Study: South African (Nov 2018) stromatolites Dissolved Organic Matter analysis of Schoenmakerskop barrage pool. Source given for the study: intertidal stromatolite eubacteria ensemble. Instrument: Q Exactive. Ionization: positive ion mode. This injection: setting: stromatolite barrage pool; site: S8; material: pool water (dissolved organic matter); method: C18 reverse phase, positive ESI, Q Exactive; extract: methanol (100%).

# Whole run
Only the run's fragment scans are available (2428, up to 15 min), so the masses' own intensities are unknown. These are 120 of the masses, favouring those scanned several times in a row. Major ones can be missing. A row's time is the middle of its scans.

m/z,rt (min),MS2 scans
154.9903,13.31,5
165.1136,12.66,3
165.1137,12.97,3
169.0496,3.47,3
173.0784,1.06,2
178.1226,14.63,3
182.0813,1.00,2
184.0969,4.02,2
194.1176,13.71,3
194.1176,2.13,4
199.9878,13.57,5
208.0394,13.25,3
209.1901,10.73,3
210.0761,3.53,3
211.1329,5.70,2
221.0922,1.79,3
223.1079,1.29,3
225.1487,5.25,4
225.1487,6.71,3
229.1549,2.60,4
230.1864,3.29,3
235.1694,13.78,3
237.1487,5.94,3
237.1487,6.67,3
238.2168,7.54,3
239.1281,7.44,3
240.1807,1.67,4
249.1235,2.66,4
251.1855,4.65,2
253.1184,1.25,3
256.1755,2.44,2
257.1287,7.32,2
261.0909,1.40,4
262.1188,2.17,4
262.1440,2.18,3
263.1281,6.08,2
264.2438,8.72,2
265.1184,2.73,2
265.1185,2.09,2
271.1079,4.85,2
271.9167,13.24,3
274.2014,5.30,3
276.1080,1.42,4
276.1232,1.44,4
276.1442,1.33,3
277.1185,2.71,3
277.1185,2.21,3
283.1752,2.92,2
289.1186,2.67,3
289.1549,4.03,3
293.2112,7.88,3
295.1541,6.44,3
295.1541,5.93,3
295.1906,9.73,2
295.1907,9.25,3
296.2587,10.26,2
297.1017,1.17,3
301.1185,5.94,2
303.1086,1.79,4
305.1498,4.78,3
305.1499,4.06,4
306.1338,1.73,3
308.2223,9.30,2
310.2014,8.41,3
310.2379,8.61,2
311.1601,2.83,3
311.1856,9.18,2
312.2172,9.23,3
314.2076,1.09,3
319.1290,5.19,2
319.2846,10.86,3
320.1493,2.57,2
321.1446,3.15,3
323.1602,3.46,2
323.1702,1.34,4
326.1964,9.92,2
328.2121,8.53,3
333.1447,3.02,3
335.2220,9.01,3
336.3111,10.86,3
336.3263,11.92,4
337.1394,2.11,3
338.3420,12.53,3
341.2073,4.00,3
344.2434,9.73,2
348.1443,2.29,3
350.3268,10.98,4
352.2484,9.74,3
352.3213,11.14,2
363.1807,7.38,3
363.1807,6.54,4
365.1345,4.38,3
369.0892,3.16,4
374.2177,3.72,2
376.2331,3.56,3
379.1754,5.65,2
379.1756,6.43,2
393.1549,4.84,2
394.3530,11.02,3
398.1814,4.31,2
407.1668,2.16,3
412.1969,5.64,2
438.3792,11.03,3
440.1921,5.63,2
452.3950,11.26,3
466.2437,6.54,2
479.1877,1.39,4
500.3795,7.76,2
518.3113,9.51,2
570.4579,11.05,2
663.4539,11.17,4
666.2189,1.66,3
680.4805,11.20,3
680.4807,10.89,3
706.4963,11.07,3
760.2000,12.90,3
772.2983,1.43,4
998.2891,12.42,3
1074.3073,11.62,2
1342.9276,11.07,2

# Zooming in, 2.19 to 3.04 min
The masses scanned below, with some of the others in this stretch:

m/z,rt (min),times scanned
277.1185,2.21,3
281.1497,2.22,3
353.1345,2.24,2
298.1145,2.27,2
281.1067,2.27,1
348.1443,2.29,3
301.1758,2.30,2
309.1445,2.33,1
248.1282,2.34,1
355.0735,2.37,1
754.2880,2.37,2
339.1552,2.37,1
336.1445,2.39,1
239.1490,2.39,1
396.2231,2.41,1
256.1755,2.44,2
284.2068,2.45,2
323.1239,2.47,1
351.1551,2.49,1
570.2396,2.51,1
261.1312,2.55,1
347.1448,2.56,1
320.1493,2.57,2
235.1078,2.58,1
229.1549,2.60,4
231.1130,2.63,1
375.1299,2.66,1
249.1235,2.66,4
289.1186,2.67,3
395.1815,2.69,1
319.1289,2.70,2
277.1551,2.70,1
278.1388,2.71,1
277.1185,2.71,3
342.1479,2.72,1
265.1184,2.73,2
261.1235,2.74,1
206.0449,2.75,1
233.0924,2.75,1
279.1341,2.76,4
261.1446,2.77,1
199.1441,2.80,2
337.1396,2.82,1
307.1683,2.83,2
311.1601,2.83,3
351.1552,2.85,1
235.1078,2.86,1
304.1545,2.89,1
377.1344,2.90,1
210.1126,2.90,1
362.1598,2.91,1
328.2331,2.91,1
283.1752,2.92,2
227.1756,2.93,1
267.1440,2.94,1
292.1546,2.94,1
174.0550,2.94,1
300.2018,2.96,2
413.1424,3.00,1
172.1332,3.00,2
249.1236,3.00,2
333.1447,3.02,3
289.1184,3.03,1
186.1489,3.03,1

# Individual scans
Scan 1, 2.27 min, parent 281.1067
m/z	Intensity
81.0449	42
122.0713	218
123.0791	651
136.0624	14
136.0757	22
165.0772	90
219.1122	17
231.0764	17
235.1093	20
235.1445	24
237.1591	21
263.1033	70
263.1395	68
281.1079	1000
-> Likely formula C12H16N4O2S ([M+H]+, ion C12H17N4O2S+).
Assigned peaks: 281.1079 precursor; 165.0772 C7H9N4O+; 123.0791 C6H9N3+•; 122.0713 C6H8N3+; 81.0449 C4H5N2+
Ranked candidates: Cc1ncc(Cn2c(C)c(CCO)sc2=O)c(N)n1 as [M+H]+ (0.37); Cc1ncc(C[n+]2csc(C(O)CO)c2C)c(N)n1 as [M]+ (0.09); not listed (0.54)

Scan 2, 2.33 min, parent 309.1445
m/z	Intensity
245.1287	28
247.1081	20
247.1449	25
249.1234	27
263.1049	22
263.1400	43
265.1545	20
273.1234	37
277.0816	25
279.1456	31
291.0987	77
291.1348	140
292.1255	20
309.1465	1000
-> Precursor loses H2O to 291.1348, 2 H2O to 273.1234, C2H4O2 to 249.1234, CH2O2 + H2O to 245.1287.

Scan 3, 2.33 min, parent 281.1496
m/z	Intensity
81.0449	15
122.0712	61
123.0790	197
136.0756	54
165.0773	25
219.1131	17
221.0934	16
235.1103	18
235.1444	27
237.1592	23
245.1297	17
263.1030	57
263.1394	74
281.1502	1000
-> Best ion formula, uncertain: C14H21N2O4+. A better scan would help confirm this.

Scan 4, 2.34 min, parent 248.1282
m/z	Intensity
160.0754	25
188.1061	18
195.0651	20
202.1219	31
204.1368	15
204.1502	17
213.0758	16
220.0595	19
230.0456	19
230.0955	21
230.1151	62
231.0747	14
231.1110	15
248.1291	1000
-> Best ion formula, uncertain: C14H18NO3+.
Assigned peaks: 248.1291 precursor; 202.1219 C13H16NO+; 188.1061 C12H14NO+; 160.0754 C10H10NO+

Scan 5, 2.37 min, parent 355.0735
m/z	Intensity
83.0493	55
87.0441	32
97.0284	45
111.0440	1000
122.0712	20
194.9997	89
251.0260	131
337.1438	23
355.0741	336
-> Candidate ion formulas, none certain: C19H16O5P+, score 0.74; C20H16ClO4+, score 0.11. The first would be C19H15O5P as [M+H]+. If C19H16O5P+: peaks explained: 111.0440 C6H7O2+, 97.0284 C5H5O2+, 83.0493 C5H7O+.

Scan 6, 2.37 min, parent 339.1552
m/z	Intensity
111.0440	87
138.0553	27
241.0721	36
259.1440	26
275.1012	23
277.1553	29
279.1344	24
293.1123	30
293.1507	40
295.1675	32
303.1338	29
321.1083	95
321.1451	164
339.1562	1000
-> Best ion formula, uncertain: C16H23N2O6+. A better scan would help confirm this.
Assigned peaks: 339.1562 precursor; 321.1451 C16H21N2O5+; 303.1338 C16H19N2O4+; 293.1123 C14H17N2O5+; 279.1344 C14H19N2O4+; 277.1553 C15H21N2O3+; 259.1440 C15H19N2O2+; 138.0553 C7H8NO2+; 111.0440 C6H7O2+

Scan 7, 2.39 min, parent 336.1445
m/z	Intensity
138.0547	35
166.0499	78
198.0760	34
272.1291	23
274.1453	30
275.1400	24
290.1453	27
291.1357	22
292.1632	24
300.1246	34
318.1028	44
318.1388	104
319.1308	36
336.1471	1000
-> Precursor loses CH2O2 + H2O to 272.1291. Fragments with one fitting formula: 138.0547 C7H8NO2+.

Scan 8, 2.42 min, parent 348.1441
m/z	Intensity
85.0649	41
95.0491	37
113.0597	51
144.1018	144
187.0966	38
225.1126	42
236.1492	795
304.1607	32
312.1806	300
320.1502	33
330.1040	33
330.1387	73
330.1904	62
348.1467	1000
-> Fragments with one fitting formula: 144.1018 C7H14NO2+, 113.0597 C6H9O2+, 85.0649 C5H9O+.

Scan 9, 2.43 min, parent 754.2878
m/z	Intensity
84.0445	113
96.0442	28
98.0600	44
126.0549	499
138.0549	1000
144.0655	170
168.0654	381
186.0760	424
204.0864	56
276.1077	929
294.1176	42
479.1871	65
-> Tentatively CC(=O)NC1C(OC2C(CO)OC(O)C(NC(C)=O)C2OC(C)C(=O)O)OC(CO)C(OC2OC(CO)C(O)C(OC(C)C(=O)O)C2NC(C)=O)C1O or a related isomer (C30H49N3O20, [M+H-H2O]+).
Assigned peaks: 479.1871 C19H31N2O12+; 294.1176 C11H20NO8+; 276.1077 C11H18NO7+; 204.0864 C8H14NO5+; 186.0760 C8H12NO4+; 168.0654 C8H10NO3+; 144.0655 C6H10NO3+; 138.0549 C7H8NO2+; 126.0549 C6H8NO2+; 98.0600 C5H8NO+; 84.0445 C4H6NO+
Ranked candidates for C30H49N3O20 [M+H-H2O]+: CC(=O)NC1C(OC2C(CO)OC(O)C(NC(C)=O)C2OC(C)C(=O)O)OC(CO)C(OC2OC(CO)C(O)C(OC(C)C(=O)O)C2NC(C)=O)C1O (0.23); not listed (0.77)

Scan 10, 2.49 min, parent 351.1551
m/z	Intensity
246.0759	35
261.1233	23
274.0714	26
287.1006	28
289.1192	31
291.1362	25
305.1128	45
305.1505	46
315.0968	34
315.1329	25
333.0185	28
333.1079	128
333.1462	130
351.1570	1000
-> Best ion formula, uncertain: C17H23N2O6+. A better scan would help confirm this.

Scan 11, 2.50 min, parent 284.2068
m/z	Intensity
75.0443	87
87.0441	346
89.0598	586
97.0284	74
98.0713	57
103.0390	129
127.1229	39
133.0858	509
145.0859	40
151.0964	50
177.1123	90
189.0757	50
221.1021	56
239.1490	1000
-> Tentatively 3,6,9,12,15-Pentaoxaheptadecan-1-ol, CCOCCOCCOCCOCCOCCO (C12H26O6, [M+NH4]+).
Assigned peaks: 239.1490 C10H23O6+; 151.0964 C6H15O4+; 103.0390 C4H7O3+; 97.0284 C5H5O2+; 89.0598 C4H9O2+; 87.0441 C4H7O2+; 75.0443 C3H7O2+
Ranked candidates for C12H26O6 [M+NH4]+: 3,6,9,12,15-Pentaoxaheptadecan-1-ol, CCOCCOCCOCCOCCOCCO (0.51); not listed (0.49)

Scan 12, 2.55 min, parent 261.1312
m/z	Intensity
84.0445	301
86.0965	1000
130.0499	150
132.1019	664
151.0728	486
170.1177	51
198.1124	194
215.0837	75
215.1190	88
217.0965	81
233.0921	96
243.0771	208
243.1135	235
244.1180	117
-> Fragments with one fitting formula: 170.1177 C9H16NO2+, 132.1019 C6H14NO2+, 86.0965 C5H12N+, 84.0445 C4H6NO+. Commonly read as 86.0965 (leucine or isoleucine immonium), 84.0445 (glutamate or glutamine fragment), though other structures fit.

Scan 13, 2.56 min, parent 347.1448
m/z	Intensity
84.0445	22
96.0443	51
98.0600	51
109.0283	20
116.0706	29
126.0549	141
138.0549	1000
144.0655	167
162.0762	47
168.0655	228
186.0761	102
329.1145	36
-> Tentatively (NAM)-A, CC(=O)NC1C(O)OC(CO)C(O)C1OC(C)C(=O)NC(C)C(=O)O (C14H24N2O9, [M+H-H2O]+).
Assigned peaks: 186.0761 C8H12NO4+; 168.0655 C8H10NO3+; 162.0762 C6H12NO4+; 144.0655 C6H10NO3+; 138.0549 C7H8NO2+; 126.0549 C6H8NO2+; 98.0600 C5H8NO+; 96.0443 C5H6NO+
Ranked candidates for C14H24N2O9 [M+H-H2O]+: (NAM)-A, CC(=O)NC1C(O)OC(CO)C(O)C1OC(C)C(=O)NC(C)C(=O)O (0.51); not listed (0.49)

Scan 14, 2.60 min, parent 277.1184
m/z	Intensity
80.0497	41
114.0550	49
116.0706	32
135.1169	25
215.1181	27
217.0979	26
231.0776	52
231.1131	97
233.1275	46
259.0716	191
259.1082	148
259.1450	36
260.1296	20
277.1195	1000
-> Likely formula C14H16N2O4 ([M+H]+, ion C14H17N2O4+). A better scan would help confirm this.
Assigned peaks: 277.1195 precursor; 259.1082 C14H15N2O3+; 233.1275 C13H17N2O2+; 231.1131 C13H15N2O2+; 217.0979 C12H13N2O2+; 215.1181 C13H15N2O+; 135.1169 C10H15+; 116.0706 C5H10NO2+; 114.0550 C5H8NO2+; 80.0497 C5H6N+

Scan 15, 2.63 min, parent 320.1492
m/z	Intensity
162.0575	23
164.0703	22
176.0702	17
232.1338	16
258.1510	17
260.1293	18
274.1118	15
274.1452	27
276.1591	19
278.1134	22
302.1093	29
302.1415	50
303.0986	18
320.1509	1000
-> Likely formula C17H21NO5 ([M+H]+, ion C17H22NO5+).

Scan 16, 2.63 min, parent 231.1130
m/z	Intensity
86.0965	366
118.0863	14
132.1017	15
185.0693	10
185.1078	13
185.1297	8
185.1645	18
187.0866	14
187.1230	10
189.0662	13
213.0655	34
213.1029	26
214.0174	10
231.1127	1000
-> Best ion formula, uncertain: C13H15N2O2+.

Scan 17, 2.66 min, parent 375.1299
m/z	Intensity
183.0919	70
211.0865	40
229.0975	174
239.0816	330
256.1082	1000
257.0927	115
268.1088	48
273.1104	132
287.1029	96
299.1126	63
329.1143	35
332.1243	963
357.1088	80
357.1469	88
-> Precursor loses HNCO to 332.1243. Candidate ion formulas, none certain: C17H19N4O6+, score 0.80. The first would be C17H18N4O6 as [M+H]+. If C17H19N4O6+: assigned ions: 332.1243 C16H18N3O5+, 287.1029 C15H15N2O4+, 268.1088 C15H14N3O2+, 257.0927 C14H13N2O3+, 256.1082 C14H14N3O2+, 239.0816 C14H11N2O2+, 229.0975 C13H13N2O2+, 211.0865 C13H11N2O+, 183.0919 C12H11N2+.

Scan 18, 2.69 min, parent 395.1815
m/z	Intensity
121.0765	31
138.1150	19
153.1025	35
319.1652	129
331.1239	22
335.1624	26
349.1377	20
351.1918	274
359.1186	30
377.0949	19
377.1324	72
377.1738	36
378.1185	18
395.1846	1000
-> Precursor loses CO2 to 351.1918. Candidate ion formulas, none certain: C19H27N2O7+, score 0.74. The first would be C19H26N2O7 as [M+H]+. If C19H27N2O7+: assigned ions: 351.1918 C18H27N2O5+, 319.1652 C17H23N2O4+, 153.1025 C8H13N2O+, 121.0765 C7H9N2+.

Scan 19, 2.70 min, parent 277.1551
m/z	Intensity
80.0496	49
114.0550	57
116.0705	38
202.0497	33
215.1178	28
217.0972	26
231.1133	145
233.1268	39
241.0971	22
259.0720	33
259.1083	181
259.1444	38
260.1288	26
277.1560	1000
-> Precursor loses NH3 to 260.1288, H2O to 259.1444, C2H6O to 231.1133. Fragments with one fitting formula: 116.0705 C5H10NO2+, 114.0550 C5H8NO2+, 80.0496 C5H6N+.

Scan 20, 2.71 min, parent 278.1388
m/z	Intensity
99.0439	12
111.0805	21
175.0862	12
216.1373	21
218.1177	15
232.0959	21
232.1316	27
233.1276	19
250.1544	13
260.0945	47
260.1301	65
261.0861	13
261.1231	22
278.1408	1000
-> Precursor loses C2H6O to 232.0959, C2H4O2 to 218.1177. Fragments with one fitting formula: 111.0805 C7H11O+, 99.0439 C5H7O2+.

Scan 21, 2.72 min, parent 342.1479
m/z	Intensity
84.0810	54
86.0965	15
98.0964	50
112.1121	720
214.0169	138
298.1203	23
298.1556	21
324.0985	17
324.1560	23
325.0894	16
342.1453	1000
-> Fragments with one fitting formula: 112.1121 C7H14N+, 98.0964 C6H12N+, 84.0810 C5H10N+. Candidate ion formulas, none certain: C15H24N3O4S+, score 0.23. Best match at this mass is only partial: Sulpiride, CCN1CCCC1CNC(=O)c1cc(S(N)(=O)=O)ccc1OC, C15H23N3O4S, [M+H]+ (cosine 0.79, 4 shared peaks).

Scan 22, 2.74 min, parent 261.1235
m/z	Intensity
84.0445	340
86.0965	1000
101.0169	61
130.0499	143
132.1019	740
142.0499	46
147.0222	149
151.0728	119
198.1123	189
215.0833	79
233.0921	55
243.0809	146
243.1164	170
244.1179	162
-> Candidate ion formulas, none certain: C14H17N2O3+, score 0.94. If C14H17N2O3+: fragments: 233.0921 C12H13N2O3+, 142.0499 C6H8NO3+, 130.0499 C5H8NO3+, 86.0965 C5H12N+, 84.0445 C4H6NO+.

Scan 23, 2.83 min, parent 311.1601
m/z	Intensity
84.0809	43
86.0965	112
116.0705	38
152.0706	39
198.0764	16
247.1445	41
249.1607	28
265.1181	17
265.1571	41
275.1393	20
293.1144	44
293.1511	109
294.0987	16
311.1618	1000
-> Best ion formula, uncertain: C15H23N2O5+.
Assigned peaks: 311.1618 precursor; 275.1393 C15H19N2O3+; 265.1181 C13H17N2O4+; 247.1445 C14H19N2O2+; 198.0764 C9H12NO4+; 152.0706 C8H10NO2+; 116.0705 C5H10NO2+; 86.0965 C5H12N+; 84.0809 C5H10N+

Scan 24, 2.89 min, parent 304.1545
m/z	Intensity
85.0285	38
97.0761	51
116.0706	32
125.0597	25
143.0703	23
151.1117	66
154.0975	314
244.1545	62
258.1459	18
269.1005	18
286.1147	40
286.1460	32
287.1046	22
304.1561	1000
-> Fragments with one fitting formula: 154.0975 C7H12N3O+, 151.1117 C10H15O+, 143.0703 C7H11O3+, 125.0597 C7H9O2+, 116.0706 C5H10NO2+, 97.0761 C5H9N2+, 85.0285 C4H5O2+.

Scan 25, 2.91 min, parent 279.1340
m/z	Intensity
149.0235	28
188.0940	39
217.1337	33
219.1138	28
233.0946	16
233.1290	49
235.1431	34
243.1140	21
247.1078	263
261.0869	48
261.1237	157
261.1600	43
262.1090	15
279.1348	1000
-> Likely formula C14H18N2O4 ([M+H]+, ion C14H19N2O4+).
Assigned peaks: 279.1348 precursor; 261.1237 C14H17N2O3+; 247.1078 C13H15N2O3+; 235.1431 C13H19N2O2+; 233.1290 C13H17N2O2+; 217.1337 C13H17N2O+; 188.0940 C11H12N2O+•; 149.0235 C8H5O3+

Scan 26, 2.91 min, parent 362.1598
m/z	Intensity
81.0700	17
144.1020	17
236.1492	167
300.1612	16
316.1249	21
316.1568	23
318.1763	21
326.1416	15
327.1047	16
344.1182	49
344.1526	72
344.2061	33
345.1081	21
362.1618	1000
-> Fragments with one fitting formula: 144.1020 C7H14NO2+, 81.0700 C6H9+.

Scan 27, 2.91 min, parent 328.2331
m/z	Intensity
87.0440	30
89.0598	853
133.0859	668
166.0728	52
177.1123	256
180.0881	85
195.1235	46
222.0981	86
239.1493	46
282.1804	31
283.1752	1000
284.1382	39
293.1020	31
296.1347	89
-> Tentatively CCOCCOCCOCCOCCOCCOCCO (C14H30O7, [M+NH4]+).
Assigned peaks: 283.1752 C12H27O7+; 239.1493 C10H23O6+; 195.1235 C8H19O5+; 177.1123 C8H17O4+; 89.0598 C4H9O2+
Ranked candidates for C14H30O7 [M+NH4]+: CCOCCOCCOCCOCCOCCOCCO (0.61); not listed (0.39)

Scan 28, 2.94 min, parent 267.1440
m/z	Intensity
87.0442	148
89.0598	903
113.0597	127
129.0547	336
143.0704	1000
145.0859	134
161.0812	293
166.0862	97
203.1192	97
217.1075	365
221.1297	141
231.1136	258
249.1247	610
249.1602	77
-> Fragments with one fitting formula: 166.0862 C9H12NO2+, 161.0812 C7H13O4+, 145.0859 C7H13O3+, 89.0598 C4H9O2+, 87.0442 C4H7O2+. Commonly read as 89.0598 (polyethylene glycol unit), though other structures fit.

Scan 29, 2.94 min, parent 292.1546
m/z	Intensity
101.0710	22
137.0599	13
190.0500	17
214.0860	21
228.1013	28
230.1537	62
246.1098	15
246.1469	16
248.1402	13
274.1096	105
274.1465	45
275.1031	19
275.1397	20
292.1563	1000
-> Fragments with one fitting formula: 137.0599 C8H9O2+, 101.0710 C4H9N2O+.

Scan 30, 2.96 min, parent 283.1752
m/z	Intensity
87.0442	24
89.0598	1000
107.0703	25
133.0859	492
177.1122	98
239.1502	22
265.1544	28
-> Level 2: Hexaethylene glycol | C12H26O7 | [M+H]+ | OCCOCCOCCOCCOCCOCCO.
Assigned peaks: 177.1122 C8H17O4+ (*CCOCCOCCOCCO); 89.0598 C4H9O2+ (*CCOCCO); 87.0442 C4H7O2+

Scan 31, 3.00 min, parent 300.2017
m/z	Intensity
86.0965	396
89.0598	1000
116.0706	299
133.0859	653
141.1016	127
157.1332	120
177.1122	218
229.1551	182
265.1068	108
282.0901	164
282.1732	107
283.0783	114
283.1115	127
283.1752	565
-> Appears at about the same time as scan 30, and the two masses fit one molecule, C12H26O7, as [M+H]+ there and [M+NH4]+ here. That would make the ion C12H30NO7+.
Assigned peaks: 283.1752 C12H27O7+; 89.0598 C4H9O2+

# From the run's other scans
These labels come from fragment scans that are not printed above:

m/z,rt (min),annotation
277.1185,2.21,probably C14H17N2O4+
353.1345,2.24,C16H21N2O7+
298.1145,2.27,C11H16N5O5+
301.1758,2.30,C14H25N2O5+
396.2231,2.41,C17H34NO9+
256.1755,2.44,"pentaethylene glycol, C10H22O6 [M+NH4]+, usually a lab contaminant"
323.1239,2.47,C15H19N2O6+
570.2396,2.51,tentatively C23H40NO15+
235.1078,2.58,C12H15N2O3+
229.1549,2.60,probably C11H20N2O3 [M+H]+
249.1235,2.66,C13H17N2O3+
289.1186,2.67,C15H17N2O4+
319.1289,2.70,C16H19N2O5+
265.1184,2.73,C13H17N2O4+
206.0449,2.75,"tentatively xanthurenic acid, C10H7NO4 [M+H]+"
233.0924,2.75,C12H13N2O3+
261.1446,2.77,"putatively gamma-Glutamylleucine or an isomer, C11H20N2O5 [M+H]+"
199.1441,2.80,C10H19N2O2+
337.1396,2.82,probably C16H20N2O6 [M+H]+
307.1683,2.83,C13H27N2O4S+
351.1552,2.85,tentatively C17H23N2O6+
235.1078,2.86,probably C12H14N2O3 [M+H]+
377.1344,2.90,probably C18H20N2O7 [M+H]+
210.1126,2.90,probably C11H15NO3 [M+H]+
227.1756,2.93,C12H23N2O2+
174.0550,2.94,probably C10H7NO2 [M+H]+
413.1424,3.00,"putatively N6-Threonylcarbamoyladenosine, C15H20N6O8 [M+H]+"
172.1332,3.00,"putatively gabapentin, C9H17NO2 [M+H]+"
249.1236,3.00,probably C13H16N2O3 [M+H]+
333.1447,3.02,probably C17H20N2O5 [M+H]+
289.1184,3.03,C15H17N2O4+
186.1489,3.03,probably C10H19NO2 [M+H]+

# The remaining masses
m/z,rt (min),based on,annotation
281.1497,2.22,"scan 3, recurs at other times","tentatively C14H21N2O4+ (perhaps background, or a peak's tail)"
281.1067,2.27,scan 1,probably C12H16N4O2S [M+H]+
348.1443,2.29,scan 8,unknown
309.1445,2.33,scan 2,unknown
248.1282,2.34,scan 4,tentatively C14H18NO3+
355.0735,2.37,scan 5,unknown
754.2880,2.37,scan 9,"tentatively CC(=O)NC1C(OC2C(CO)OC(O)C(NC(C)=O)C2OC(C)C(=O)O)OC(CO)C(OC2OC(CO)C(O)C(OC(C)C(=O)O)C2NC(C)=O)C1O or an isomer, C30H49N3O20 [M+H-H2O]+"
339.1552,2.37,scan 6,tentatively C16H23N2O6+
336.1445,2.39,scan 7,unknown
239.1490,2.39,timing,"probably [M+H]+ of the molecule that gives 256.1755 (pentaethylene glycol), usually a lab contaminant"
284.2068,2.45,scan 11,"tentatively 3,6,9,12,15-Pentaoxaheptadecan-1-ol, C12H26O6 [M+NH4]+, usually a lab contaminant"
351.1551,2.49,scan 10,tentatively C17H23N2O6+
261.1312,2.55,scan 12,unknown
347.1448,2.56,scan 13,"tentatively (NAM)-A, C14H24N2O9 [M+H-H2O]+"
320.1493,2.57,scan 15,probably C17H21NO5 [M+H]+
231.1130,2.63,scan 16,tentatively C13H15N2O2+
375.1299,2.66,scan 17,unknown
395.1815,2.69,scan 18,unknown
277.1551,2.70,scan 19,unknown
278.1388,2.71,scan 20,unknown
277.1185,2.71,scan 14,probably C14H16N2O4 [M+H]+
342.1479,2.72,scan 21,unknown
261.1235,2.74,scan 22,unknown
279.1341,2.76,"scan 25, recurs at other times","probably C14H18N2O4 [M+H]+ (perhaps background, or a peak's tail)"
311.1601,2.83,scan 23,tentatively C15H23N2O5+
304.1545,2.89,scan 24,unknown
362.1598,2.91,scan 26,unknown
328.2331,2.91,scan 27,"tentatively CCOCCOCCOCCOCCOCCOCCO, C14H30O7 [M+NH4]+, usually a lab contaminant"
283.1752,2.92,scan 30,"putatively Hexaethylene glycol, C12H26O7 [M+H]+, usually a lab contaminant"
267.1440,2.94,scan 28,unknown
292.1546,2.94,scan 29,unknown
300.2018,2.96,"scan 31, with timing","probably [M+NH4]+ of the molecule that gives 283.1752 (putatively Hexaethylene glycol), usually a lab contaminant"

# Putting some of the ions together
- At 2.44 min, 2 masses probably come from one molecule, pentaethylene glycol (C10H22O6), usually a lab contaminant: 256.1755 [M+NH4]+ and 239.1490 [M+H]+.
- At 2.92 min, 2 masses probably come from one molecule, putatively Hexaethylene glycol (C12H26O7), usually a lab contaminant: 283.1752 [M+H]+ and 300.2018 [M+NH4]+.